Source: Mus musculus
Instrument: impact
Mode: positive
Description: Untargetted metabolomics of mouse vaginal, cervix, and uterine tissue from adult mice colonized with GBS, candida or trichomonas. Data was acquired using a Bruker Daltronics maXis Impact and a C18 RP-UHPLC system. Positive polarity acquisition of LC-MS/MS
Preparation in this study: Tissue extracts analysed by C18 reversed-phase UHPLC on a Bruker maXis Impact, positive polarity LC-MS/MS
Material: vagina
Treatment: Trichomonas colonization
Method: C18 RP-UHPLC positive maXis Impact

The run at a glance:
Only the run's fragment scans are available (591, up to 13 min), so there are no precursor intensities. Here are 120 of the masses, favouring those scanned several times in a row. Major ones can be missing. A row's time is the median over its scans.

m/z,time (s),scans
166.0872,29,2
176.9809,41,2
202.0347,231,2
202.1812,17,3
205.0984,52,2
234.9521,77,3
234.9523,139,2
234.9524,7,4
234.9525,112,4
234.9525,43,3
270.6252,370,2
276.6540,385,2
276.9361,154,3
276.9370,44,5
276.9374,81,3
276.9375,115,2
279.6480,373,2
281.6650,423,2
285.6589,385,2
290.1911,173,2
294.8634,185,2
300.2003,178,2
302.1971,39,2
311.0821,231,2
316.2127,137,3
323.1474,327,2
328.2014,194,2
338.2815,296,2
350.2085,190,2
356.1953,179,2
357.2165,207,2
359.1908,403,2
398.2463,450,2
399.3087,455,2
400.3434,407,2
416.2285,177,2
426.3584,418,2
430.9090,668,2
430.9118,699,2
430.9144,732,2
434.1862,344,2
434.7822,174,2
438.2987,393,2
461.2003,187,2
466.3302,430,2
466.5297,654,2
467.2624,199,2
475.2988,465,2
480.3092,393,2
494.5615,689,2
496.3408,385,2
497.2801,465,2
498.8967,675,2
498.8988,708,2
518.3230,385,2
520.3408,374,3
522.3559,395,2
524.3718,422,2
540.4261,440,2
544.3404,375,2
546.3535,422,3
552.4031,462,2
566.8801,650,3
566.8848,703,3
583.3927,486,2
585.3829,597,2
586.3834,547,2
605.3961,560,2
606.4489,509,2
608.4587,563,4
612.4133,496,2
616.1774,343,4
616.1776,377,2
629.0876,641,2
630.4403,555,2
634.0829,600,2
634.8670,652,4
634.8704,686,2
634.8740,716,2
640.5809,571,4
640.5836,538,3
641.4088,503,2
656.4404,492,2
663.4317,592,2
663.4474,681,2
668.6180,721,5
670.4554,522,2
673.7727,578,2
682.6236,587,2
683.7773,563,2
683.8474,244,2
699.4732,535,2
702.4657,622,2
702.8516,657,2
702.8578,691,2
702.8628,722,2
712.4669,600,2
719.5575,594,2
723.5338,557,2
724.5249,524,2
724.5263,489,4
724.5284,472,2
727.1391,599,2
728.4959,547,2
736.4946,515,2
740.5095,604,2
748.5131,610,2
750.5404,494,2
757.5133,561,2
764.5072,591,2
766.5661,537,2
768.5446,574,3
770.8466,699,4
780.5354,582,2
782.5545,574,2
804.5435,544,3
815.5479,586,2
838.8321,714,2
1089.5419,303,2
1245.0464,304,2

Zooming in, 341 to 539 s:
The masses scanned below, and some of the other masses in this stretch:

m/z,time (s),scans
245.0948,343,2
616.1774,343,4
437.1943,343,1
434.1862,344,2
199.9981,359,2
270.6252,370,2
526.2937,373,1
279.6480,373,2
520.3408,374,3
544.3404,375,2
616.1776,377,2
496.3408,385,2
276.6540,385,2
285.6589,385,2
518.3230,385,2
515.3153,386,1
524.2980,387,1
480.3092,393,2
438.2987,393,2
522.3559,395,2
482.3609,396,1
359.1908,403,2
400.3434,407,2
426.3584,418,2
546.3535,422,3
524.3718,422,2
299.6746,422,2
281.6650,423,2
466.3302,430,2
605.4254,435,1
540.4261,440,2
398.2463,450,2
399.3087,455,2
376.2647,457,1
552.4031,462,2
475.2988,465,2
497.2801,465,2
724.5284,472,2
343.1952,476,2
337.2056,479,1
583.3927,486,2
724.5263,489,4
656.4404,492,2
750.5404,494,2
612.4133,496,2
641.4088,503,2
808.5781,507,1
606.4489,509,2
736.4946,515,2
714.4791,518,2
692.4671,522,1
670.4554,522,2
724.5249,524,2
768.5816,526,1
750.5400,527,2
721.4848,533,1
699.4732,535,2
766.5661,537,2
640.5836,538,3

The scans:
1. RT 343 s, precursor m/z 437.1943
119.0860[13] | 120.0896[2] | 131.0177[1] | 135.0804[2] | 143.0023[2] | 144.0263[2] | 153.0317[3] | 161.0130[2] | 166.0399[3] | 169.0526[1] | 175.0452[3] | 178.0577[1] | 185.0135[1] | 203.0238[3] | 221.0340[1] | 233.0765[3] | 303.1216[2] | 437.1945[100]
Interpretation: Tentatively Dimethyldibenzylidene sorbitol, Cc1ccc(C2OC3COC(c4ccc(C)c(C)c4)OC3C(C(O)CO)O2)cc1C or a related isomer (C24H30O6, [M+Na]+).
Possible structures for C24H30O6 [M+Na]+ (probability): Dimethyldibenzylidene sorbitol, Cc1ccc(C2OC3COC(c4ccc(C)c(C)c4)OC3C(C(O)CO)O2)cc1C 0.19; Cc1ccc(C2OCC(C3OC(c4ccc(C)c(C)c4)OC3C(O)CO)O2)cc1C 0.06; Cc1ccc(C2OC3COC(c4ccc(C)cc4C)OC3C(C(O)CO)O2)c(C)c1 0.05; Cc1cc(C)cc(C2OC3COC(c4cc(C)cc(C)c4)OC3C(C(O)CO)O2)c1 0.05; CCc1ccc(C2OC3COC(c4ccc(CC)cc4)OC3C(C(O)CO)O2)cc1 0.05; none of these 0.60
Fragment ions: 119.0860: C9H11+; 135.0804: C9H11O+; 153.0317: C9H6NaO+; 166.0399: C10H7NaO+•; 303.1216: C15H20NaO5+; 437.1945: precursor

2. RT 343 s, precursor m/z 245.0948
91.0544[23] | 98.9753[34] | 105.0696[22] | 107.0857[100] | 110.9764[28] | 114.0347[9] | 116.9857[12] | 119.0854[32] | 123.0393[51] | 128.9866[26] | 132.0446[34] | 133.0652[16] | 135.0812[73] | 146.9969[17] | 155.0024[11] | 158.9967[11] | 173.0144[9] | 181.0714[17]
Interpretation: Fragments with one fitting formula: 135.0812 C9H11O+, 119.0854 C9H11+, 107.0857 C8H11+, 105.0696 C8H9+, 91.0544 C7H7+. Often a marker: 91.0544 (benzyl or tropylium); isomers are possible.

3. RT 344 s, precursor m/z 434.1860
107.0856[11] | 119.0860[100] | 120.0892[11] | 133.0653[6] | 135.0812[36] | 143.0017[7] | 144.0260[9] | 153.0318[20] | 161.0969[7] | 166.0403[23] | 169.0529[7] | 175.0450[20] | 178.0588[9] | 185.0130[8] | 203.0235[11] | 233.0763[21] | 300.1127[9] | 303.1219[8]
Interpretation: Fragments with one fitting formula: 135.0812 C9H11O+, 119.0860 C9H11+, 107.0856 C8H11+.

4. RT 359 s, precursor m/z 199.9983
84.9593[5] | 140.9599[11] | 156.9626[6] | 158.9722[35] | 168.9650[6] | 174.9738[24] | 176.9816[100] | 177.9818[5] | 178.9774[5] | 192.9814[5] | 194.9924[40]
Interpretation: Reads as inorganic or metal-containing ion.

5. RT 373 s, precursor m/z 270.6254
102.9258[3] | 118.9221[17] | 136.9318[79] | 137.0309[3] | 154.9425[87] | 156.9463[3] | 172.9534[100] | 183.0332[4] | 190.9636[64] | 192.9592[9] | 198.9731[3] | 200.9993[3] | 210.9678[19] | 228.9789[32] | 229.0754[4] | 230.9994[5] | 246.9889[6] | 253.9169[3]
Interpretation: Reads as inorganic or metal-containing ion.

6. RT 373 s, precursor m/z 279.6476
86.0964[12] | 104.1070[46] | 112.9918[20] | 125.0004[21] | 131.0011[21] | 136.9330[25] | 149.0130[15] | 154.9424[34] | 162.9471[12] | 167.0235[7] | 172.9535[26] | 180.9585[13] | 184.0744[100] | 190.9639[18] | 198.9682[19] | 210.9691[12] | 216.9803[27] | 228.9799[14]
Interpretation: No annotation.

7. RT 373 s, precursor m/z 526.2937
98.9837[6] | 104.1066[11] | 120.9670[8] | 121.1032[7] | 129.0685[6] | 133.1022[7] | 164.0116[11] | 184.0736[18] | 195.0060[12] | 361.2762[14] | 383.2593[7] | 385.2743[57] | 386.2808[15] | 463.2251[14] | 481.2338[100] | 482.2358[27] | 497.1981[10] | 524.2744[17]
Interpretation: Composition C27H45NO7P+; not identified further. Class: Glycerophospholipids. This scan alone may not settle the call.
Fragment ions: 98.9837: H4O4P+; 104.1066: C5H14NO+; 133.1022: C10H13+; 164.0116: C4H7NO4P+; 184.0736: C5H15NO4P+; 195.0060: C5H8O6P+; 361.2762: C23H37O3+; 385.2743: C25H37O3+; 386.2808: C25H38O3+•; 463.2251: C25H36O6P+; 481.2338: C25H38O7P+

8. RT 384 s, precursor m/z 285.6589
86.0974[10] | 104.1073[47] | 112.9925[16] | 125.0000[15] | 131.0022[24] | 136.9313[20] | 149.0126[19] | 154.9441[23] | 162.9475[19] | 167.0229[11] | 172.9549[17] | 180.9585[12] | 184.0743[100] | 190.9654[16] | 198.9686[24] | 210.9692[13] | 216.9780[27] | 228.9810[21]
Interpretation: Reads as inorganic or metal-containing ion. This scan alone may not settle the call.

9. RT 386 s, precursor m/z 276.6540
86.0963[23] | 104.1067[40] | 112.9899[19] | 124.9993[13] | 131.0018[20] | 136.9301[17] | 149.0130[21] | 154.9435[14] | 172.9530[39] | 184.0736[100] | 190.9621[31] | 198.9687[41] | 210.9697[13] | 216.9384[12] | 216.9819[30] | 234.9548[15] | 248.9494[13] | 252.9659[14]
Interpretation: Unknown.

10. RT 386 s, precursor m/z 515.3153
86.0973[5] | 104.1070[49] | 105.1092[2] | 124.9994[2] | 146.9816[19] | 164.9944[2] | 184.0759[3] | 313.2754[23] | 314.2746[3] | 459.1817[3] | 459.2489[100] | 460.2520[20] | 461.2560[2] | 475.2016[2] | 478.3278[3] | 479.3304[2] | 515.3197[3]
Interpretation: Fragments with one fitting formula: 104.1070 C5H14NO+, 86.0973 C5H12N+. Often a marker: 104.1070 (choline); isomers are possible.

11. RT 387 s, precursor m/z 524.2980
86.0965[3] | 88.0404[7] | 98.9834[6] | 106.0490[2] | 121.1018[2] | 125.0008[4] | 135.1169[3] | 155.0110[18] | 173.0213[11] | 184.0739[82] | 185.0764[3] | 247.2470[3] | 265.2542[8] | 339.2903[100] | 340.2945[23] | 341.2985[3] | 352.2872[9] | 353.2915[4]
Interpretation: A weak lead: LPS 18:1, C24H46NO9P, [M+H]+.
Fragment ions: 88.0404: C3H6NO2+; 155.0110: C3H8O5P+; 173.0213: C3H10O6P+; 184.0739: C5H15NO4P+; 265.2542: C18H33O+; 339.2903: C21H39O3+; 352.2872: C21H38NO3+

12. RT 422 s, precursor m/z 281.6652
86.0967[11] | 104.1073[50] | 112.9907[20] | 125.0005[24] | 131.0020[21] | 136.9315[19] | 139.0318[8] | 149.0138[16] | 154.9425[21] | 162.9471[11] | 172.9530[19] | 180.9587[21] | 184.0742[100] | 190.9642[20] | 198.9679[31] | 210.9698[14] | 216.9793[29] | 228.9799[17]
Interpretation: Unassigned.

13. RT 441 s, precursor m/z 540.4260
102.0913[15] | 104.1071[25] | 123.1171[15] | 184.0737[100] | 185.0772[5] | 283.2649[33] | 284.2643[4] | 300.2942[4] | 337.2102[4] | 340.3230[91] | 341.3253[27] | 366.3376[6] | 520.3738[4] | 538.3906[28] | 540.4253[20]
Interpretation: Fragments with one fitting formula: 123.1171 C9H15+, 104.1071 C5H14NO+. Often a marker: 104.1071 (choline); isomers are possible.

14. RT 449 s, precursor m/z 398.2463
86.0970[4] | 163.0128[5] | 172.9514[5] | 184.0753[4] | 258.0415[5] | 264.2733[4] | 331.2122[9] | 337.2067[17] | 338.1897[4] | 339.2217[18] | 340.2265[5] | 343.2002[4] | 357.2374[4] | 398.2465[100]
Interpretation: Composition C26H33NNaO+; not identified further. Another ion of the same compound would help confirm this.

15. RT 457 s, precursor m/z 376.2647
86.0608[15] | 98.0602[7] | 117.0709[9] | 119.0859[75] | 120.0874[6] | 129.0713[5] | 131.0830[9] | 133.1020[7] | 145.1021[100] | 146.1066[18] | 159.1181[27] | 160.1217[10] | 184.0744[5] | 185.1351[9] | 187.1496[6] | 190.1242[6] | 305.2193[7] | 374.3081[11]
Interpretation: Likely formula C26H33NO ([M+H]+, ion C26H34NO+).
Fragment ions: 86.0608: C4H8NO+; 98.0602: C5H8NO+; 117.0709: C9H9+; 119.0859: C9H11+; 129.0713: C10H9+; 133.1020: C10H13+; 145.1021: C11H13+; 159.1181: C12H15+; 187.1496: C14H19+; 190.1242: C12H16NO+

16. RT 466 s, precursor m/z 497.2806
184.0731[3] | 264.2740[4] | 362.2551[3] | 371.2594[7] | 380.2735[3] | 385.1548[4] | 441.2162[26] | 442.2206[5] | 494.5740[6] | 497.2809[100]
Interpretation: [M+H]+ of C24H40N4O5S; best candidate, uncertain: Cc1c(C)c(S(=O)(=O)NC(N)=NCCCC(N)C(=O)OC(C)(C)C)c(C)c2c1OC(C)(C)CC2. This scan alone may not settle the call.
Possible structures for C24H40N4O5S [M+H]+ (probability): Cc1c(C)c(S(=O)(=O)NC(N)=NCCCC(N)C(=O)OC(C)(C)C)c(C)c2c1OC(C)(C)CC2 0.53; none of these 0.47
Fragment ions: 380.2735: C21H38N3OS+; 385.1548: C16H25N4O5S+; 441.2162: C20H33N4O5S+; 497.2809: precursor

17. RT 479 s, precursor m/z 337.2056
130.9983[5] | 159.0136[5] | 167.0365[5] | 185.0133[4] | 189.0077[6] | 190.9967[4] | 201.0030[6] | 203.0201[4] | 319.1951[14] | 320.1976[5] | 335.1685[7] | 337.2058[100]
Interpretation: Best ion formula, uncertain: C19H30ClN2O+. This scan alone may not settle the call.

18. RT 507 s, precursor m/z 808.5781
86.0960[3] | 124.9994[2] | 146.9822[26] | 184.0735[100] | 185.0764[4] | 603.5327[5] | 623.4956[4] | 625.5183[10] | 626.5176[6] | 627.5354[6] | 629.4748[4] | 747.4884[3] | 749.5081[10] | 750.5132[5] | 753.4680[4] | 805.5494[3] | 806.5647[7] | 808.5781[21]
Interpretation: Likely the lipid PC 38:6 (C46H80NO8P, [M+H]+). The selected precursor is its M+2 isotope peak.

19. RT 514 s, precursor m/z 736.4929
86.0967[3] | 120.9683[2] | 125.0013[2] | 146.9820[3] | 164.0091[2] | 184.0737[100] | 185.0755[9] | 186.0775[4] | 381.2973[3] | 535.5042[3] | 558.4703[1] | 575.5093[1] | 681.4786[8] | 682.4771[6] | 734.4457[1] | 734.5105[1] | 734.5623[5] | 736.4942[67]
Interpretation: Composition C41H71NO8P+; not identified further. Class: Glycerophospholipids. This scan alone may not settle the call.
Fragment ions: 184.0737: C5H15NO4P+; 736.4942: precursor

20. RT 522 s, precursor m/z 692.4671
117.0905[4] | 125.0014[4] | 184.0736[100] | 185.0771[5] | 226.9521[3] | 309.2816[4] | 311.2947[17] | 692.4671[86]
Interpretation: Best ion formula, uncertain: C39H67NO7P+. Class: Glycerophospholipids. This scan alone may not settle the call.
Fragment ions: 184.0736: C5H15NO4P+; 309.2816: C20H37O2+; 311.2947: C20H39O2+; 692.4671: precursor

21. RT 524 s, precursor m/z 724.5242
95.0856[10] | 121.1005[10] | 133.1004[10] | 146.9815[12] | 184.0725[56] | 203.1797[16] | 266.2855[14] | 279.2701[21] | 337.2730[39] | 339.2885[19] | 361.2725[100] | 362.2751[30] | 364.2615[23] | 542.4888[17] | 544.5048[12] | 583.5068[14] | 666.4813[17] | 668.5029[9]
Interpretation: Best ion formula, uncertain: C41H75NO7P+. This scan alone may not settle the call.

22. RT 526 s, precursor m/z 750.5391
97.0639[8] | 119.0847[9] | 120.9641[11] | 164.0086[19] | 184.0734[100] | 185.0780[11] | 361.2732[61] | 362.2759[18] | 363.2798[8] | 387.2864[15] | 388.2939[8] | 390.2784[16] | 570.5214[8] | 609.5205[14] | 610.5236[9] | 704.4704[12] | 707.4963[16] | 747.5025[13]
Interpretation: Best ion formula, uncertain: C41H78NNaO7P+. Class: Glycerophospholipids. Another ion of the same compound would help confirm this.
Fragment ions: 164.0086: C2H8NNaO4P+; 387.2864: C23H40NaO3+; 609.5205: C39H70NaO3+

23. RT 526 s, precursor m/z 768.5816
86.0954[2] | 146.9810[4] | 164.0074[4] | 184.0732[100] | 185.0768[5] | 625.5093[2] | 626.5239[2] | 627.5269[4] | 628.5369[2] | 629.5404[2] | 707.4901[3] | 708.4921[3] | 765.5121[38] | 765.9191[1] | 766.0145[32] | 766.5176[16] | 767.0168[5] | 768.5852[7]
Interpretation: Best ion formula, uncertain: C44H81NO7P+. The selected precursor is its M+2 isotope peak.

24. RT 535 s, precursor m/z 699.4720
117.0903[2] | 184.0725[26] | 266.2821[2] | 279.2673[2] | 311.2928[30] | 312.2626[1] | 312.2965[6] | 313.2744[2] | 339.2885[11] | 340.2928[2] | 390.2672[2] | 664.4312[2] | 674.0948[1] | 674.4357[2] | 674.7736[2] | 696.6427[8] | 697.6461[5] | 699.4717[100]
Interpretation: Best ion formula, uncertain: C37H68N2O8P+. This scan alone may not settle the call.

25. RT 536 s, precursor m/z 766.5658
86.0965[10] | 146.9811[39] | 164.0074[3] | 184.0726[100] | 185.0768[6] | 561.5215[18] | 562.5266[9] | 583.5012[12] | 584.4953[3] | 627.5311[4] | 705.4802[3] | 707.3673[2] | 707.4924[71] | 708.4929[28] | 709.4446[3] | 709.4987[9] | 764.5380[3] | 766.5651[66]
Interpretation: Best ion formula, uncertain: C40H81NO10P+. This scan alone may not settle the call.
Fragment ions: 86.0965: C5H12N+; 146.9811: C3HNO6+•; 707.4924: C37H72O10P+; 766.5651: precursor

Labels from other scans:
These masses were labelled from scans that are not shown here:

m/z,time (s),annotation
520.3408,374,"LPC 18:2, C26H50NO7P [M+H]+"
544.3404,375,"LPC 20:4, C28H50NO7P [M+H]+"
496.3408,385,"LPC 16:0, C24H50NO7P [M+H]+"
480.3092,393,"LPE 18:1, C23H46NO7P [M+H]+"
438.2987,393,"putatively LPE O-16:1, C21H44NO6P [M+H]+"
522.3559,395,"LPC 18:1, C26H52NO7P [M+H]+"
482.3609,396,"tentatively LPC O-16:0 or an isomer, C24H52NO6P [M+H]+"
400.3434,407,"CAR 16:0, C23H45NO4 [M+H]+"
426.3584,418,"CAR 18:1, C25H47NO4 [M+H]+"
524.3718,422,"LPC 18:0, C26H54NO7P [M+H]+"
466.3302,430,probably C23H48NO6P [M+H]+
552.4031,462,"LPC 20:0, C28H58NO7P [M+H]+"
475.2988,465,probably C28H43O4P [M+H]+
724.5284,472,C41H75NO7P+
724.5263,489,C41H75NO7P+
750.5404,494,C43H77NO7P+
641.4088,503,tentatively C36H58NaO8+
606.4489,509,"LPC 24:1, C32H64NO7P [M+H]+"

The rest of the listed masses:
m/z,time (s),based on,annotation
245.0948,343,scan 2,not assigned
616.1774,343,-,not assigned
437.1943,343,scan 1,"tentatively Dimethyldibenzylidene sorbitol or an isomer, C24H30O6 [M+Na]+"
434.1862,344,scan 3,not assigned
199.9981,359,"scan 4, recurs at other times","probably an inorganic or metal-containing ion (perhaps background, or a peak's tail)"
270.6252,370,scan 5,probably an inorganic or metal-containing ion
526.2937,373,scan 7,probably C27H45NO7P+
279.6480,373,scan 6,not assigned
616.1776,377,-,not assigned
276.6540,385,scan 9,not assigned
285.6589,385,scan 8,probably an inorganic or metal-containing ion
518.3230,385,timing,probably [M+Na]+ of the molecule that gives 496.3408 (LPC 16:0)
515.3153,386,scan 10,not assigned
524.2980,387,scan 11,"tentatively LPS 18:1, C24H46NO9P [M+H]+"
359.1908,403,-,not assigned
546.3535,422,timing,probably [M+Na]+ of the molecule that gives 524.3718 (LPC 18:0)
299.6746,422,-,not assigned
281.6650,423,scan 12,not assigned
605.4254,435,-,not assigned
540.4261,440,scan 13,not assigned
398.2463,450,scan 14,probably C26H33NNaO+
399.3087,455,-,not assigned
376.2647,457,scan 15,probably C26H33NO [M+H]+
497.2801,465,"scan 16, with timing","tentatively Cc1c(C)c(S(=O)(=O)NC(N)=NCCCC(N)C(=O)OC(C)(C)C)c(C)c2c1OC(C)(C)CC2, C24H40N4O5S [M+H]+, though it may just be [M+Na]+ of the molecule that gives 475.2988 (C28H43O4P)"
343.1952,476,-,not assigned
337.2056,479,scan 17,tentatively C19H30ClN2O+
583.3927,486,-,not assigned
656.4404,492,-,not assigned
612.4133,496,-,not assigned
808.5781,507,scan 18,perhaps an isotope peak of C46H81NO8P+
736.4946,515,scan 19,"probably C41H71NO8P+, in a PEG-type series, so probably a contaminant"
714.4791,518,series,"likely a PEG-type polymer or detergent, one of a series 44.026 Da apart in neutral mass"
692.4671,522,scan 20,"tentatively C39H67NO7P+, in a PEG-type series, so probably a contaminant"
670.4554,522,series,"likely a PEG-type polymer or detergent, one of a series 44.026 Da apart in neutral mass"
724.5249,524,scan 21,tentatively C41H75NO7P+
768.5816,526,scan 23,perhaps an isotope peak of C44H81NO7P+
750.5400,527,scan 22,tentatively C41H78NNaO7P+
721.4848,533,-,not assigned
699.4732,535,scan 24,tentatively C37H68N2O8P+
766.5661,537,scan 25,tentatively C40H81NO10P+
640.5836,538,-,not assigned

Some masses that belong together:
- At 385 s, 2 masses probably come from one molecule, LPC 16:0 (C24H50NO7P): 496.3408 [M+H]+ and 518.3230 [M+Na]+.
- At 422 s, 2 masses probably come from one molecule, LPC 18:0 (C26H54NO7P): 524.3718 [M+H]+ and 546.3535 [M+Na]+.